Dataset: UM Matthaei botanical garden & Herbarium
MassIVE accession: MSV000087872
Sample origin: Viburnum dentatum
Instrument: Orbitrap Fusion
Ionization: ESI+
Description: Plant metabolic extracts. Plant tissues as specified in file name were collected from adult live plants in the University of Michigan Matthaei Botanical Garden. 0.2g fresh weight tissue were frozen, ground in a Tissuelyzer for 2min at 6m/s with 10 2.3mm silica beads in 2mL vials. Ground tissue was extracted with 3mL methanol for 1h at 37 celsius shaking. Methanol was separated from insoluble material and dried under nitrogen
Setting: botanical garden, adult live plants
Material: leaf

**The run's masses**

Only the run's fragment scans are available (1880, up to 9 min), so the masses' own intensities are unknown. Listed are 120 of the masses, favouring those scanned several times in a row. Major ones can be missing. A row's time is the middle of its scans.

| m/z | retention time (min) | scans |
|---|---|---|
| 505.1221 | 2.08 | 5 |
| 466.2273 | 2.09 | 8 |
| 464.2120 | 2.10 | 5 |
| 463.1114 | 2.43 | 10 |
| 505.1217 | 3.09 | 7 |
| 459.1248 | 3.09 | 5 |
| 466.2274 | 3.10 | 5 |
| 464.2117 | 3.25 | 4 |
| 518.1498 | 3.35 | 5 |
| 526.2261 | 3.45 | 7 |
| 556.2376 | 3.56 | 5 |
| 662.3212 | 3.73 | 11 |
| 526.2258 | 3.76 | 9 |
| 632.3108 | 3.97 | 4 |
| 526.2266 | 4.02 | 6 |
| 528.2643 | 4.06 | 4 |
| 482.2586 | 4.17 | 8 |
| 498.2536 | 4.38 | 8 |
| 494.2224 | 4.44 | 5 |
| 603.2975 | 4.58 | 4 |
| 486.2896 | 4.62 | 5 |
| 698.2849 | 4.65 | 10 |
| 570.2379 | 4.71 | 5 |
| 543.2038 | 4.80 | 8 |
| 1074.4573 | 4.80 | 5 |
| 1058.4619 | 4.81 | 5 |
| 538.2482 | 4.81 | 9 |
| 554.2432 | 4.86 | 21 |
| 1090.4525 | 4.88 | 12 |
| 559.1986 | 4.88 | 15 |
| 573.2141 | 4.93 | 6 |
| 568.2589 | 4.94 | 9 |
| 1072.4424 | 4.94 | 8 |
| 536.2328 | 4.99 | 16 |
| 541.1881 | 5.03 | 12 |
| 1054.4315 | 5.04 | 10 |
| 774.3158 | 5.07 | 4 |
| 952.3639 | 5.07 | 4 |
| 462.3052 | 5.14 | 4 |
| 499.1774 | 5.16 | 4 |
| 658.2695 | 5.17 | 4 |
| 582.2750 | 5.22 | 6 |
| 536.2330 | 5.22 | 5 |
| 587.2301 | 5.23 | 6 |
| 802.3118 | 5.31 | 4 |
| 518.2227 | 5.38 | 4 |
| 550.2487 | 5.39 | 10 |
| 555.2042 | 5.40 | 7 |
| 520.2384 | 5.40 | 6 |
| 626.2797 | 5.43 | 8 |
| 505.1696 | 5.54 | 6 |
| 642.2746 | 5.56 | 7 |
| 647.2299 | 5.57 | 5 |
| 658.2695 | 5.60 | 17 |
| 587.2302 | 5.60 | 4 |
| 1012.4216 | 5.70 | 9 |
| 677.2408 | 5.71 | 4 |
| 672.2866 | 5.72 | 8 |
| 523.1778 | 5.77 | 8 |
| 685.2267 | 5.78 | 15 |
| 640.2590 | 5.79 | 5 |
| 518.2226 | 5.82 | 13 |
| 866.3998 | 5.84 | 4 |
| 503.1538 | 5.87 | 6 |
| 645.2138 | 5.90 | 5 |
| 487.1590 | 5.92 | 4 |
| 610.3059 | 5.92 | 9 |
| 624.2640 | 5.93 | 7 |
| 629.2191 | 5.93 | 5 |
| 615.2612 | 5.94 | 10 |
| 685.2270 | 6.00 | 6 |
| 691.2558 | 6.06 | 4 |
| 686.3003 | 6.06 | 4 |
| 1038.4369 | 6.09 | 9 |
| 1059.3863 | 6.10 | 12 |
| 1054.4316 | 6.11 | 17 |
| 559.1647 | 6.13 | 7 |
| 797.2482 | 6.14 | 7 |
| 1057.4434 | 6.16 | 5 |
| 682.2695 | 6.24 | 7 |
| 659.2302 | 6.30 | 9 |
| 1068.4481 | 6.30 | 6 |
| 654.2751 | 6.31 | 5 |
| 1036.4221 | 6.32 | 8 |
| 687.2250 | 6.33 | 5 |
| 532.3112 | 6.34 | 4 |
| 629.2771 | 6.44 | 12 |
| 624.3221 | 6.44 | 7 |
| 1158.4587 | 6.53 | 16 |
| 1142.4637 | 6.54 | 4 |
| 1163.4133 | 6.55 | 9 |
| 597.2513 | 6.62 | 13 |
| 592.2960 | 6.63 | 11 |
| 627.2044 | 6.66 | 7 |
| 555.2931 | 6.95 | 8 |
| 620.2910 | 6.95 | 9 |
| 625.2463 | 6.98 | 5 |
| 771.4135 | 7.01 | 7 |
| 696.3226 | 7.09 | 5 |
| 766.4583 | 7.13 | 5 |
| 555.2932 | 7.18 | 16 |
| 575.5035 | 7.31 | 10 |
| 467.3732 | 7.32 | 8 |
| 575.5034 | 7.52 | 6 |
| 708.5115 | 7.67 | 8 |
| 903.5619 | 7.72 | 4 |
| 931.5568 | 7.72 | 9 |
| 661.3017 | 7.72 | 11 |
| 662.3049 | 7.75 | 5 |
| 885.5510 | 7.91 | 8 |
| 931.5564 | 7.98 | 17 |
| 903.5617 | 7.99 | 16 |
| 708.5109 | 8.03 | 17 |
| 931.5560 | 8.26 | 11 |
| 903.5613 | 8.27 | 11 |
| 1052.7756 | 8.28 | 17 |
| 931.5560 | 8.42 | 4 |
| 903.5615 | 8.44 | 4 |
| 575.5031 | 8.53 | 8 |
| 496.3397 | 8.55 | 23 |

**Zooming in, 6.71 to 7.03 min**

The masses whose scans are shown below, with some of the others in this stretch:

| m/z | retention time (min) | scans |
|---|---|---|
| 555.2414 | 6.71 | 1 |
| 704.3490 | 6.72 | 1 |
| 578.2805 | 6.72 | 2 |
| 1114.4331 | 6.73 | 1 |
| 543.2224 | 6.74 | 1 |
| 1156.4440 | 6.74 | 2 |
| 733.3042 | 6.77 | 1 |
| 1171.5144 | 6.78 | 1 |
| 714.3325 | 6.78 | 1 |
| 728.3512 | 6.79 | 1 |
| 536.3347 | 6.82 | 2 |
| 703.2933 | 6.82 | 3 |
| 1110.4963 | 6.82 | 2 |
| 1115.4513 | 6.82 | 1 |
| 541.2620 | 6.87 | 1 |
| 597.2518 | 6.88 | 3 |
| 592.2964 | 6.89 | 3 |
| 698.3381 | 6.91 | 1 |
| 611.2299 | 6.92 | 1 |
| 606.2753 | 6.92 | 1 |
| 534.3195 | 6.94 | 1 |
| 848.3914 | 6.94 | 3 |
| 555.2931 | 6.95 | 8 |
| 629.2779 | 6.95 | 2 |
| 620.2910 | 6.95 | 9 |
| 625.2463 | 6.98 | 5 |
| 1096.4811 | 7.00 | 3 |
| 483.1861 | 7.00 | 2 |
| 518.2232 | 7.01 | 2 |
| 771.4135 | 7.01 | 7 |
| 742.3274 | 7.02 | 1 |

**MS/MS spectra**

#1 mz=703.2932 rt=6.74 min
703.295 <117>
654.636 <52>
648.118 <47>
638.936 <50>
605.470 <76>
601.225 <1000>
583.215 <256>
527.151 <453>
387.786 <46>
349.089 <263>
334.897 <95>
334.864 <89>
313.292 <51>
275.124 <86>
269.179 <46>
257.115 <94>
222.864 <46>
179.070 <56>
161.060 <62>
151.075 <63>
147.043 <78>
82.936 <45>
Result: Best ion formula, uncertain: C34H48NaO14+. Confidence 0.73.
Ranked candidates for C34H48O14 [M+Na]+: CC(=O)OC1C=CC(COC(=O)CC(C)C)=CC2OC(=O)C(C)C2(O)C(OC(C)=O)C2C3(CO3)C(O)C(OC(=O)CC(C)C)C(O)C12C, p=0.11; C=C1C(OC(C)=O)CC(OC(C)=O)C2(C)C(OC(C)=O)CC(OC(=O)CC(C)C)C3(CO3)C2C(OC(C)=O)C2(O)C(C)C(=O)OC2C1C, p=0.07; C=C1C(OC(C)=O)CC(OC(C)=O)C2(C)C(OC(=O)CC(C)C)CC(OC(C)=O)C3(CO3)C2C(OC(C)=O)C2(O)C(C)C(=O)OC2C1C, p=0.06; other, p=0.76
Fragment ions: 147.043 C9H7O2+; 151.075 C9H11O2+; 257.115 C14H18NaO3+; 349.089 C15H18NaO8+; 527.151 C25H28NaO11+; 583.215 C29H36NaO11+; 601.225 C29H38NaO12+; 703.295 precursor

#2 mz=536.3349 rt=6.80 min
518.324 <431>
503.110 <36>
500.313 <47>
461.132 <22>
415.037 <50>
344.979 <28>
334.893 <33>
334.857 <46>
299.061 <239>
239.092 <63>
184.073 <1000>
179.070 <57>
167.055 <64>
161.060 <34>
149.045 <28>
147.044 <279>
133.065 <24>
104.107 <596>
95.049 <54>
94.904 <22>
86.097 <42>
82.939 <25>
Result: Tentatively the lipid LPC 18:2;O (C26H50NO8P, [M+H]+). Confidence 0.89.
Fragment ions: 86.097 C5H12N+; 95.049 C6H7O+; 104.107 C5H14NO+; 147.044 C9H7O2+; 184.073 C5H15NO4P+; 239.092 C12H15O5+; 500.313 C26H47NO6P+ (loss of 2 H2O); 518.324 C26H49NO7P+ (loss of H2O)

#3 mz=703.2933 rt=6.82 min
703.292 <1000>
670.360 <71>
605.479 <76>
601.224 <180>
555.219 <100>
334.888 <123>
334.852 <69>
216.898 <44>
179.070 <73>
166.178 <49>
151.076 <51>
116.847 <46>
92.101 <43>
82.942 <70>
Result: Best ion formula, uncertain: C34H48NaO14+.

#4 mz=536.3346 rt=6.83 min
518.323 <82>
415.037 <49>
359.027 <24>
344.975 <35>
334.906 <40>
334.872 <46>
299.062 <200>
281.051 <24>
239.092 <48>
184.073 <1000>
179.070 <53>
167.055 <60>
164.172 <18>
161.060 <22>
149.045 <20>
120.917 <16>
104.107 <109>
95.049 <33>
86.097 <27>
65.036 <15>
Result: Tentatively the lipid LPC 18:2;O (C26H50NO8P, [M+H]+). Confidence 0.63.
Fragment ions: 104.107 C5H14NO+; 184.073 C5H15NO4P+; 239.092 C12H15O5+; 518.323 C26H49NO7P+ (loss of H2O)

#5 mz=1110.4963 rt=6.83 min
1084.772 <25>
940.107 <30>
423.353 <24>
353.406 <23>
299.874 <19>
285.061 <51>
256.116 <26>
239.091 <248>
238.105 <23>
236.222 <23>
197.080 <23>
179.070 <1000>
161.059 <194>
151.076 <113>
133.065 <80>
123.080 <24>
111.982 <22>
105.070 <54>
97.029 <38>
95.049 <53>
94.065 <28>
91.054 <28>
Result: Low-mass fragments fit 151.076 C9H11O2+, 105.070 C8H9+, 95.049 C6H7O+. No formula scored well. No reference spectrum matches.

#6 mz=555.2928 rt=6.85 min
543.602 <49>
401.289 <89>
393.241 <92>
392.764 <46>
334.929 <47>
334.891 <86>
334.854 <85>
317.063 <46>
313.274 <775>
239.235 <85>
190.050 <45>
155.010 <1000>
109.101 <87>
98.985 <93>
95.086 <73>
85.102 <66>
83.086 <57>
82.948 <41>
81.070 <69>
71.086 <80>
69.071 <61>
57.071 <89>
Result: Tentatively the lipid LPI 16:0 (C25H49O12P, [M+H-H2O]+). Confidence 0.67.
Fragment ions: 57.071 C4H9+; 69.071 C5H9+; 71.086 C5H11+; 81.070 C6H9+; 83.086 C6H11+; 85.102 C6H13+; 95.086 C7H11+; 98.985 H4O4P+; 109.101 C8H13+; 155.010 C3H8O5P+; 313.274 C19H37O3+; 317.063 C9H18O10P+; 393.241 C19H38O6P+; 401.289 C22H41O6+

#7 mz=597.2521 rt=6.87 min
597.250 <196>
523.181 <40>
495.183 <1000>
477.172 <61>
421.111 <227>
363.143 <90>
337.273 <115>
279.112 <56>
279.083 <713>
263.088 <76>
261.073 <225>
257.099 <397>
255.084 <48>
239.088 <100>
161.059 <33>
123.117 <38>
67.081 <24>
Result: Likely formula C27H42O13 ([M+Na]+, ion C27H42NaO13+). Confidence 0.98. Class: Prenol lipids.
Fragment ions: 255.084 C10H16NaO6+; 257.099 C10H18NaO6+; 261.073 C12H14NaO5+; 263.088 C12H16NaO5+; 279.083 C12H16NaO6+; 337.273 C21H37O3+; 363.143 C17H24NaO7+; 421.111 C18H22NaO10+; 477.172 C22H30NaO10+; 495.183 C22H32NaO11+; 597.250 precursor

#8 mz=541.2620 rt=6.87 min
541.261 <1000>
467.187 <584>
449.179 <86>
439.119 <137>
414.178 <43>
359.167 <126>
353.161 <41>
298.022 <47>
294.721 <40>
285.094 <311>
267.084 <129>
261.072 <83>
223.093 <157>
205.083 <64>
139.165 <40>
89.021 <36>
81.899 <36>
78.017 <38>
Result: Best ion formula, uncertain: C25H42NaO11+. This scan alone may not settle the call.

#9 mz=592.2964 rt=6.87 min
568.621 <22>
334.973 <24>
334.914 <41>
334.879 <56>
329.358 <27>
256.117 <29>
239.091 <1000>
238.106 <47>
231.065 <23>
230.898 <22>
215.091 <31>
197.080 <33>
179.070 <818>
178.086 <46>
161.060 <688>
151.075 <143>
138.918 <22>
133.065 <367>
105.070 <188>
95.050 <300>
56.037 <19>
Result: Appears at about the same time as scan 7, and together they fit one molecule, C27H42O13, as [M+Na]+ there and [M+NH4]+ here. So this ion is probably C27H46NO13+.
Fragment ions: 95.050 C6H7O+; 105.070 C8H9+; 133.065 C9H9O+; 151.075 C9H11O2+; 178.086 C10H12NO2+; 239.091 C12H15O5+

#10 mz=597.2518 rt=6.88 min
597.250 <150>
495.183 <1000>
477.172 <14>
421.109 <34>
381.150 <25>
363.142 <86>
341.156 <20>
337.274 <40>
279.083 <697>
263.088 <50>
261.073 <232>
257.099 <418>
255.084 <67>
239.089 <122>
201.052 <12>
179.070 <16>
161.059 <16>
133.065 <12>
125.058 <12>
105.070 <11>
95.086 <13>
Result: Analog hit: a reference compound | CC(=O)OCC1(O)C(O)CC2C(COC3OC(CO)C(O)C(O)C3O)=COC(OC(=O)CC(C)C)C21 | [M+Na]+ | delta +54.0470 | +C4H6. That gives C27H42O13 ([M+Na]+). The link is tentative.
Fragment ions: 105.070 C8H9+; 133.065 C9H9O+; 239.089 C10H16NaO5+; 255.084 C10H16NaO6+; 257.099 C10H18NaO6+; 261.073 C12H14NaO5+; 279.083 C12H16NaO6+; 363.142 C17H24NaO7+; 495.183 C22H32NaO11+; 597.250 precursor

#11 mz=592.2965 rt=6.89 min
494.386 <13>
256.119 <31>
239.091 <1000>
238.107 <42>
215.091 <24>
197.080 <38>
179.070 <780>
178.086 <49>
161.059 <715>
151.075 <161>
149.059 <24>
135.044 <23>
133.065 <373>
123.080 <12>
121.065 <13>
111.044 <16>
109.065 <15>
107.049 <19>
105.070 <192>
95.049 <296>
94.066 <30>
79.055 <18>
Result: Elutes with scan 7, and together they fit one molecule, C27H42O13, as [M+Na]+ there and [M+NH4]+ here. That would make the ion C27H46NO13+.
Fragment ions: 95.049 C6H7O+; 105.070 C8H9+; 133.065 C9H9O+; 151.075 C9H11O2+; 178.086 C10H12NO2+; 238.107 C12H16NO4+; 239.091 C12H15O5+

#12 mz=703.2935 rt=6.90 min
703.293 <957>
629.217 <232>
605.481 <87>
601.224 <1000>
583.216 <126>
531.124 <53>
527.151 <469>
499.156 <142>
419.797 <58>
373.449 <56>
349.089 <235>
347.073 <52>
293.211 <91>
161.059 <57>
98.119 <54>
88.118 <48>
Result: Best ion formula, uncertain: C34H48NaO14+. This scan alone may not settle the call. Confidence 0.70.
Ranked candidates for C34H48O14 [M+Na]+: CC(=O)OC1C=CC(COC(=O)CC(C)C)=CC2OC(=O)C(C)C2(O)C(OC(C)=O)C2C3(CO3)C(O)C(OC(=O)CC(C)C)C(O)C12C, p=0.07; C=C1C(OC(C)=O)CC(OC(C)=O)C2(C)C(OC(C)=O)CC(OC(=O)CC(C)C)C3(CO3)C2C(OC(C)=O)C2(O)C(C)C(=O)OC2C1C, p=0.04; C=C1C(OC(C)=O)CC(OC(C)=O)C2(C)C(OC(=O)CC(C)C)CC(OC(C)=O)C3(CO3)C2C(OC(C)=O)C2(O)C(C)C(=O)OC2C1C, p=0.04; other, p=0.85
Fragment ions: 293.211 C18H29O3+; 349.089 C15H18NaO8+; 499.156 C24H28NaO10+; 527.151 C25H28NaO11+; 583.216 C29H36NaO11+; 601.224 C29H38NaO12+; 703.293 precursor

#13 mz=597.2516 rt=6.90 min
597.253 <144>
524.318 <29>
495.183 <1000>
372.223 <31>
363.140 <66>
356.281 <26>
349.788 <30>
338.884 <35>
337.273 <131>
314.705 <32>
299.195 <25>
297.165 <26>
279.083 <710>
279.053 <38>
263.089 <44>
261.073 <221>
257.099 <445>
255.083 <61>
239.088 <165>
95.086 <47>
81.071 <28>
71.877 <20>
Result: Likely formula C27H42O13 ([M+Na]+, ion C27H42NaO13+). Confidence 0.96. Class: Prenol lipids.
Fragment ions: 95.086 C7H11+; 239.088 C10H16NaO5+; 255.083 C10H16NaO6+; 257.099 C10H18NaO6+; 261.073 C12H14NaO5+; 263.089 C12H16NaO5+; 279.083 C12H16NaO6+; 337.273 C21H37O3+; 495.183 C22H32NaO11+; 597.253 precursor

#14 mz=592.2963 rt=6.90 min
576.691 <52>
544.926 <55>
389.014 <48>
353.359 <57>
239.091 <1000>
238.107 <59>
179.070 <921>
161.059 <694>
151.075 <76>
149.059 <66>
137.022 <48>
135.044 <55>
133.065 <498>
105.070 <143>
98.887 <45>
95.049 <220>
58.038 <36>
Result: Comes out with scan 7, and the two masses fit one molecule, C27H42O13, as [M+Na]+ there and [M+NH4]+ here. So this ion is probably C27H46NO13+.
Fragment ions: 95.049 C6H7O+; 105.070 C8H9+; 133.065 C9H9O+; 135.044 C8H7O2+; 149.059 C9H9O2+; 151.075 C9H11O2+; 238.107 C12H16NO4+; 239.091 C12H15O5+

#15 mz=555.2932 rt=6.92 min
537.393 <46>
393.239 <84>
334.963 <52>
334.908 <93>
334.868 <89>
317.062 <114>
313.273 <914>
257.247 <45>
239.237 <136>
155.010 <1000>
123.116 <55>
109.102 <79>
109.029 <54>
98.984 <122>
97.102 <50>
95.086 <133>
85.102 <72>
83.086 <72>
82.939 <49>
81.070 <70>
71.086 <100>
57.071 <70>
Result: Tentatively the lipid LPI 16:0 (C25H49O12P, [M+H-H2O]+). Confidence 0.67.
Fragment ions: 57.071 C4H9+; 71.086 C5H11+; 81.070 C6H9+; 83.086 C6H11+; 85.102 C6H13+; 95.086 C7H11+; 97.102 C7H13+; 98.984 H4O4P+; 109.029 C6H5O2+; 109.102 C8H13+; 123.116 C9H15+; 155.010 C3H8O5P+; 239.237 C16H31O+; 257.247 C16H33O2+; 313.273 C19H37O3+

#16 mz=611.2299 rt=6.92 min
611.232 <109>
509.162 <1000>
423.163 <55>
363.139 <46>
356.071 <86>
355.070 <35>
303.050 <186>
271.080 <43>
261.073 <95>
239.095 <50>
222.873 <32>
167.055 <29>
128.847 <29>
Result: No formula scored well. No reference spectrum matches.

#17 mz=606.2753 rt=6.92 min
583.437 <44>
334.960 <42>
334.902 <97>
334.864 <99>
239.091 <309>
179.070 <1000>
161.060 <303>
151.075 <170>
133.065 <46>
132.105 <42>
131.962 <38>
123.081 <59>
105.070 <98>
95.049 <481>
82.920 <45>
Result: Best ion formula, uncertain: C27H44NO14+. Confidence 0.55.
Fragment ions: 95.049 C6H7O+; 105.070 C8H9+; 123.081 C8H11O+; 133.065 C9H9O+; 151.075 C9H11O2+; 239.091 C12H15O5+

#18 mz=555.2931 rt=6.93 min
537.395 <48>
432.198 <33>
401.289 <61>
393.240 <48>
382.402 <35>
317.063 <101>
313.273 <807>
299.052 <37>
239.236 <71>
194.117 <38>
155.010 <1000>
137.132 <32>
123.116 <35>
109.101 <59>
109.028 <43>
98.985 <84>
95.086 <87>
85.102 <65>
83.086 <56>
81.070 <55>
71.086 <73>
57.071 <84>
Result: Tentatively the lipid LPI 16:0 (C25H49O12P, [M+H-H2O]+). Confidence 0.68.
Fragment ions: 57.071 C4H9+; 71.086 C5H11+; 81.070 C6H9+; 83.086 C6H11+; 85.102 C6H13+; 95.086 C7H11+; 98.985 H4O4P+; 109.028 C6H5O2+; 109.101 C8H13+; 155.010 C3H8O5P+; 313.273 C19H37O3+; 317.063 C9H18O10P+; 393.240 C19H38O6P+

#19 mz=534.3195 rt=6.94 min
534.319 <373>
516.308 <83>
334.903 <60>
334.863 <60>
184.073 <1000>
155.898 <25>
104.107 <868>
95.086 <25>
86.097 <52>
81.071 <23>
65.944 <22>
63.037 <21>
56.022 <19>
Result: Likely the lipid PC 18:2 (C26H48NO8P, [M+H]+). Confidence 0.88.
Fragment ions: 86.097 C5H12N+; 104.107 C5H14NO+; 184.073 C5H15NO4P+; 516.308 C26H47NO7P+ (loss of H2O); 534.319 precursor

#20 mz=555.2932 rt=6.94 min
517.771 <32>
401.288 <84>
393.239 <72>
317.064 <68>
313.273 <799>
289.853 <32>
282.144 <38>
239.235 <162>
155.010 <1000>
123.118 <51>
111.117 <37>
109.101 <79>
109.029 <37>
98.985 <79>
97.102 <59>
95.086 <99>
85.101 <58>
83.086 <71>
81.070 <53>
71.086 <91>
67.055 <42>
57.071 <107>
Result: Tentatively the lipid LPI 16:0 (C25H49O12P, [M+H-H2O]+). Confidence 0.68.
Fragment ions: 57.071 C4H9+; 67.055 C5H7+; 71.086 C5H11+; 81.070 C6H9+; 83.086 C6H11+; 85.101 C6H13+; 95.086 C7H11+; 97.102 C7H13+; 98.985 H4O4P+; 109.101 C8H13+; 123.118 C9H15+; 155.010 C3H8O5P+; 313.273 C19H37O3+; 317.064 C9H18O10P+

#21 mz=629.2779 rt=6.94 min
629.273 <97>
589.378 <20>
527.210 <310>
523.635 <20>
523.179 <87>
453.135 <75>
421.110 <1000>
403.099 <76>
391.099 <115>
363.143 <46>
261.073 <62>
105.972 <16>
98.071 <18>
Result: Likely formula C28H46O14 ([M+Na]+, ion C28H46NaO14+). Some main peaks are unassigned, so the spectrum may be mixed.

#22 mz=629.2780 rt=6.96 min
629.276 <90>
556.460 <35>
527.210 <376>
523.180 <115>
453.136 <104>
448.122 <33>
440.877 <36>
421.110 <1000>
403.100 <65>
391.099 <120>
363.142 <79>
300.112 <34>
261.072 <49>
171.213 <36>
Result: Likely formula C28H46O14 ([M+Na]+, ion C28H46NaO14+). Some main peaks are unassigned, so the spectrum may be mixed.

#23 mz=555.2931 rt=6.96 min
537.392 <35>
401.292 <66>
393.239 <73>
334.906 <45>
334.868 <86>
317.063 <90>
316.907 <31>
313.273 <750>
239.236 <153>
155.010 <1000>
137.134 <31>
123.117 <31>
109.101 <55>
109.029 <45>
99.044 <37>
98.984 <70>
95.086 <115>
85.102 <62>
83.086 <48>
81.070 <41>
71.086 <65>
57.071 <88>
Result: Tentatively the lipid LPI 16:0 (C25H49O12P, [M+H-H2O]+). Confidence 0.68.
Fragment ions: 57.071 C4H9+; 71.086 C5H11+; 81.070 C6H9+; 83.086 C6H11+; 85.102 C6H13+; 95.086 C7H11+; 98.984 H4O4P+; 109.029 C6H5O2+; 109.101 C8H13+; 155.010 C3H8O5P+; 239.236 C16H31O+; 313.273 C19H37O3+; 317.063 C9H18O10P+; 393.239 C19H38O6P+

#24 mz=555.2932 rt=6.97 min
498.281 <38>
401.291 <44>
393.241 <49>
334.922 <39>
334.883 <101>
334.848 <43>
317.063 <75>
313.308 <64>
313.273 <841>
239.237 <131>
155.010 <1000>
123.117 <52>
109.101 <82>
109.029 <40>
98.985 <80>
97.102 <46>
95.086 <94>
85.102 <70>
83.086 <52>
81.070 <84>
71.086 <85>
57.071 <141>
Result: Tentatively the lipid LPI 16:0 (C25H49O12P, [M+H-H2O]+). Confidence 0.68.
Fragment ions: 57.071 C4H9+; 71.086 C5H11+; 81.070 C6H9+; 83.086 C6H11+; 85.102 C6H13+; 95.086 C7H11+; 97.102 C7H13+; 98.985 H4O4P+; 109.101 C8H13+; 123.117 C9H15+; 155.010 C3H8O5P+; 239.237 C16H31O+; 313.273 C19H37O3+; 317.063 C9H18O10P+; 393.241 C19H38O6P+; 401.291 C22H41O6+

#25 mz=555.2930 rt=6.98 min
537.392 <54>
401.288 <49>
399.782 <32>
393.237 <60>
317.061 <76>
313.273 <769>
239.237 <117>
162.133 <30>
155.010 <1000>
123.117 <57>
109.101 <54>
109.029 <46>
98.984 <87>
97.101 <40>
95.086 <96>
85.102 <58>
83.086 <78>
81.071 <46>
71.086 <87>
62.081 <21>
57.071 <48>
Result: Tentatively the lipid LPI 16:0 (C25H49O12P, [M+H-H2O]+). Confidence 0.68.
Fragment ions: 57.071 C4H9+; 71.086 C5H11+; 81.071 C6H9+; 83.086 C6H11+; 85.102 C6H13+; 95.086 C7H11+; 98.984 H4O4P+; 109.029 C6H5O2+; 109.101 C8H13+; 123.117 C9H15+; 155.010 C3H8O5P+; 239.237 C16H31O+; 313.273 C19H37O3+

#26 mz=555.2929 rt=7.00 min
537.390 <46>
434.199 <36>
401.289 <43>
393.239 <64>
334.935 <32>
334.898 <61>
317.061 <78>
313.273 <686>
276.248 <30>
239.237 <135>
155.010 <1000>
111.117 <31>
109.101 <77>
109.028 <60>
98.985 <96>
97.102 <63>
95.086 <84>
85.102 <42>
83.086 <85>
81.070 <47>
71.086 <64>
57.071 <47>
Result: Tentatively the lipid LPI 16:0 (C25H49O12P, [M+H-H2O]+). Confidence 0.67.
Fragment ions: 57.071 C4H9+; 71.086 C5H11+; 81.070 C6H9+; 83.086 C6H11+; 85.102 C6H13+; 95.086 C7H11+; 97.102 C7H13+; 98.985 H4O4P+; 109.028 C6H5O2+; 109.101 C8H13+; 155.010 C3H8O5P+; 239.237 C16H31O+; 313.273 C19H37O3+; 393.239 C19H38O6P+; 401.289 C22H41O6+

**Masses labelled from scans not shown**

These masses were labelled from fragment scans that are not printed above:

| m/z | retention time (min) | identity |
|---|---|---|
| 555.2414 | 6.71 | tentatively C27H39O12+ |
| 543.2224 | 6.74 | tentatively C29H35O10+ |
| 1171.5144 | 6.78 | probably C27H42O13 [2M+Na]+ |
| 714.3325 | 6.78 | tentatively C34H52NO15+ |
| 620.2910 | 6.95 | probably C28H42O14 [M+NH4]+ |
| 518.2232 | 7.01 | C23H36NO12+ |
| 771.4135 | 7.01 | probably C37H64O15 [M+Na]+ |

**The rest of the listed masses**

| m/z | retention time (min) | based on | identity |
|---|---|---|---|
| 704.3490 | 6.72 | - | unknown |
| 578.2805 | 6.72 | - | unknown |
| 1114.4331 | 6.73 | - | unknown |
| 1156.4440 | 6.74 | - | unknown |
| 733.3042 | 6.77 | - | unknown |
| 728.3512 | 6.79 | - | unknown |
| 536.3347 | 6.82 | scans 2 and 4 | tentatively LPC 18:2;O, C26H50NO8P [M+H]+ |
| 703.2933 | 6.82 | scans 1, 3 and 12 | tentatively C34H48NaO14+ |
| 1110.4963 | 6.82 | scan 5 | unknown |
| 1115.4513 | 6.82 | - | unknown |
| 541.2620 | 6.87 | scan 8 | tentatively C25H42NaO11+ |
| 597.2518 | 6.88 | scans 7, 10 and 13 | probably C27H42O13 [M+Na]+ |
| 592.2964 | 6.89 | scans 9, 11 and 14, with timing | probably [M+NH4]+ of the molecule that gives 597.2518 (C27H42O13) |
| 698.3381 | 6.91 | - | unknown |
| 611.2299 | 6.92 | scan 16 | unknown |
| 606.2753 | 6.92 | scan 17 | tentatively C27H44NO14+ |
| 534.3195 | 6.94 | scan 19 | likely PC 18:2, C26H48NO8P [M+H]+ |
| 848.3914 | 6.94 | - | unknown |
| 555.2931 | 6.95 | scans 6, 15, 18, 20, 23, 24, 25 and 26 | tentatively LPI 16:0, C25H49O12P [M+H-H2O]+ |
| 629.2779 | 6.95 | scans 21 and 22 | probably C28H46O14 [M+Na]+ (the spectrum may be mixed) |
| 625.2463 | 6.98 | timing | probably [M+Na]+ of the molecule that gives 620.2910 (C28H42O14) |
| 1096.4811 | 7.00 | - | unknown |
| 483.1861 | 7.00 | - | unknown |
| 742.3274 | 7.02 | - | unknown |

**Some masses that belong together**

- At 6.88 min, 2 masses probably come from one molecule, C27H42O13: 597.2518 [M+Na]+ and 592.2964 [M+NH4]+.
- At 6.95 min, 2 masses probably come from one molecule, C28H42O14: 620.2910 [M+NH4]+ and 625.2463 [M+Na]+.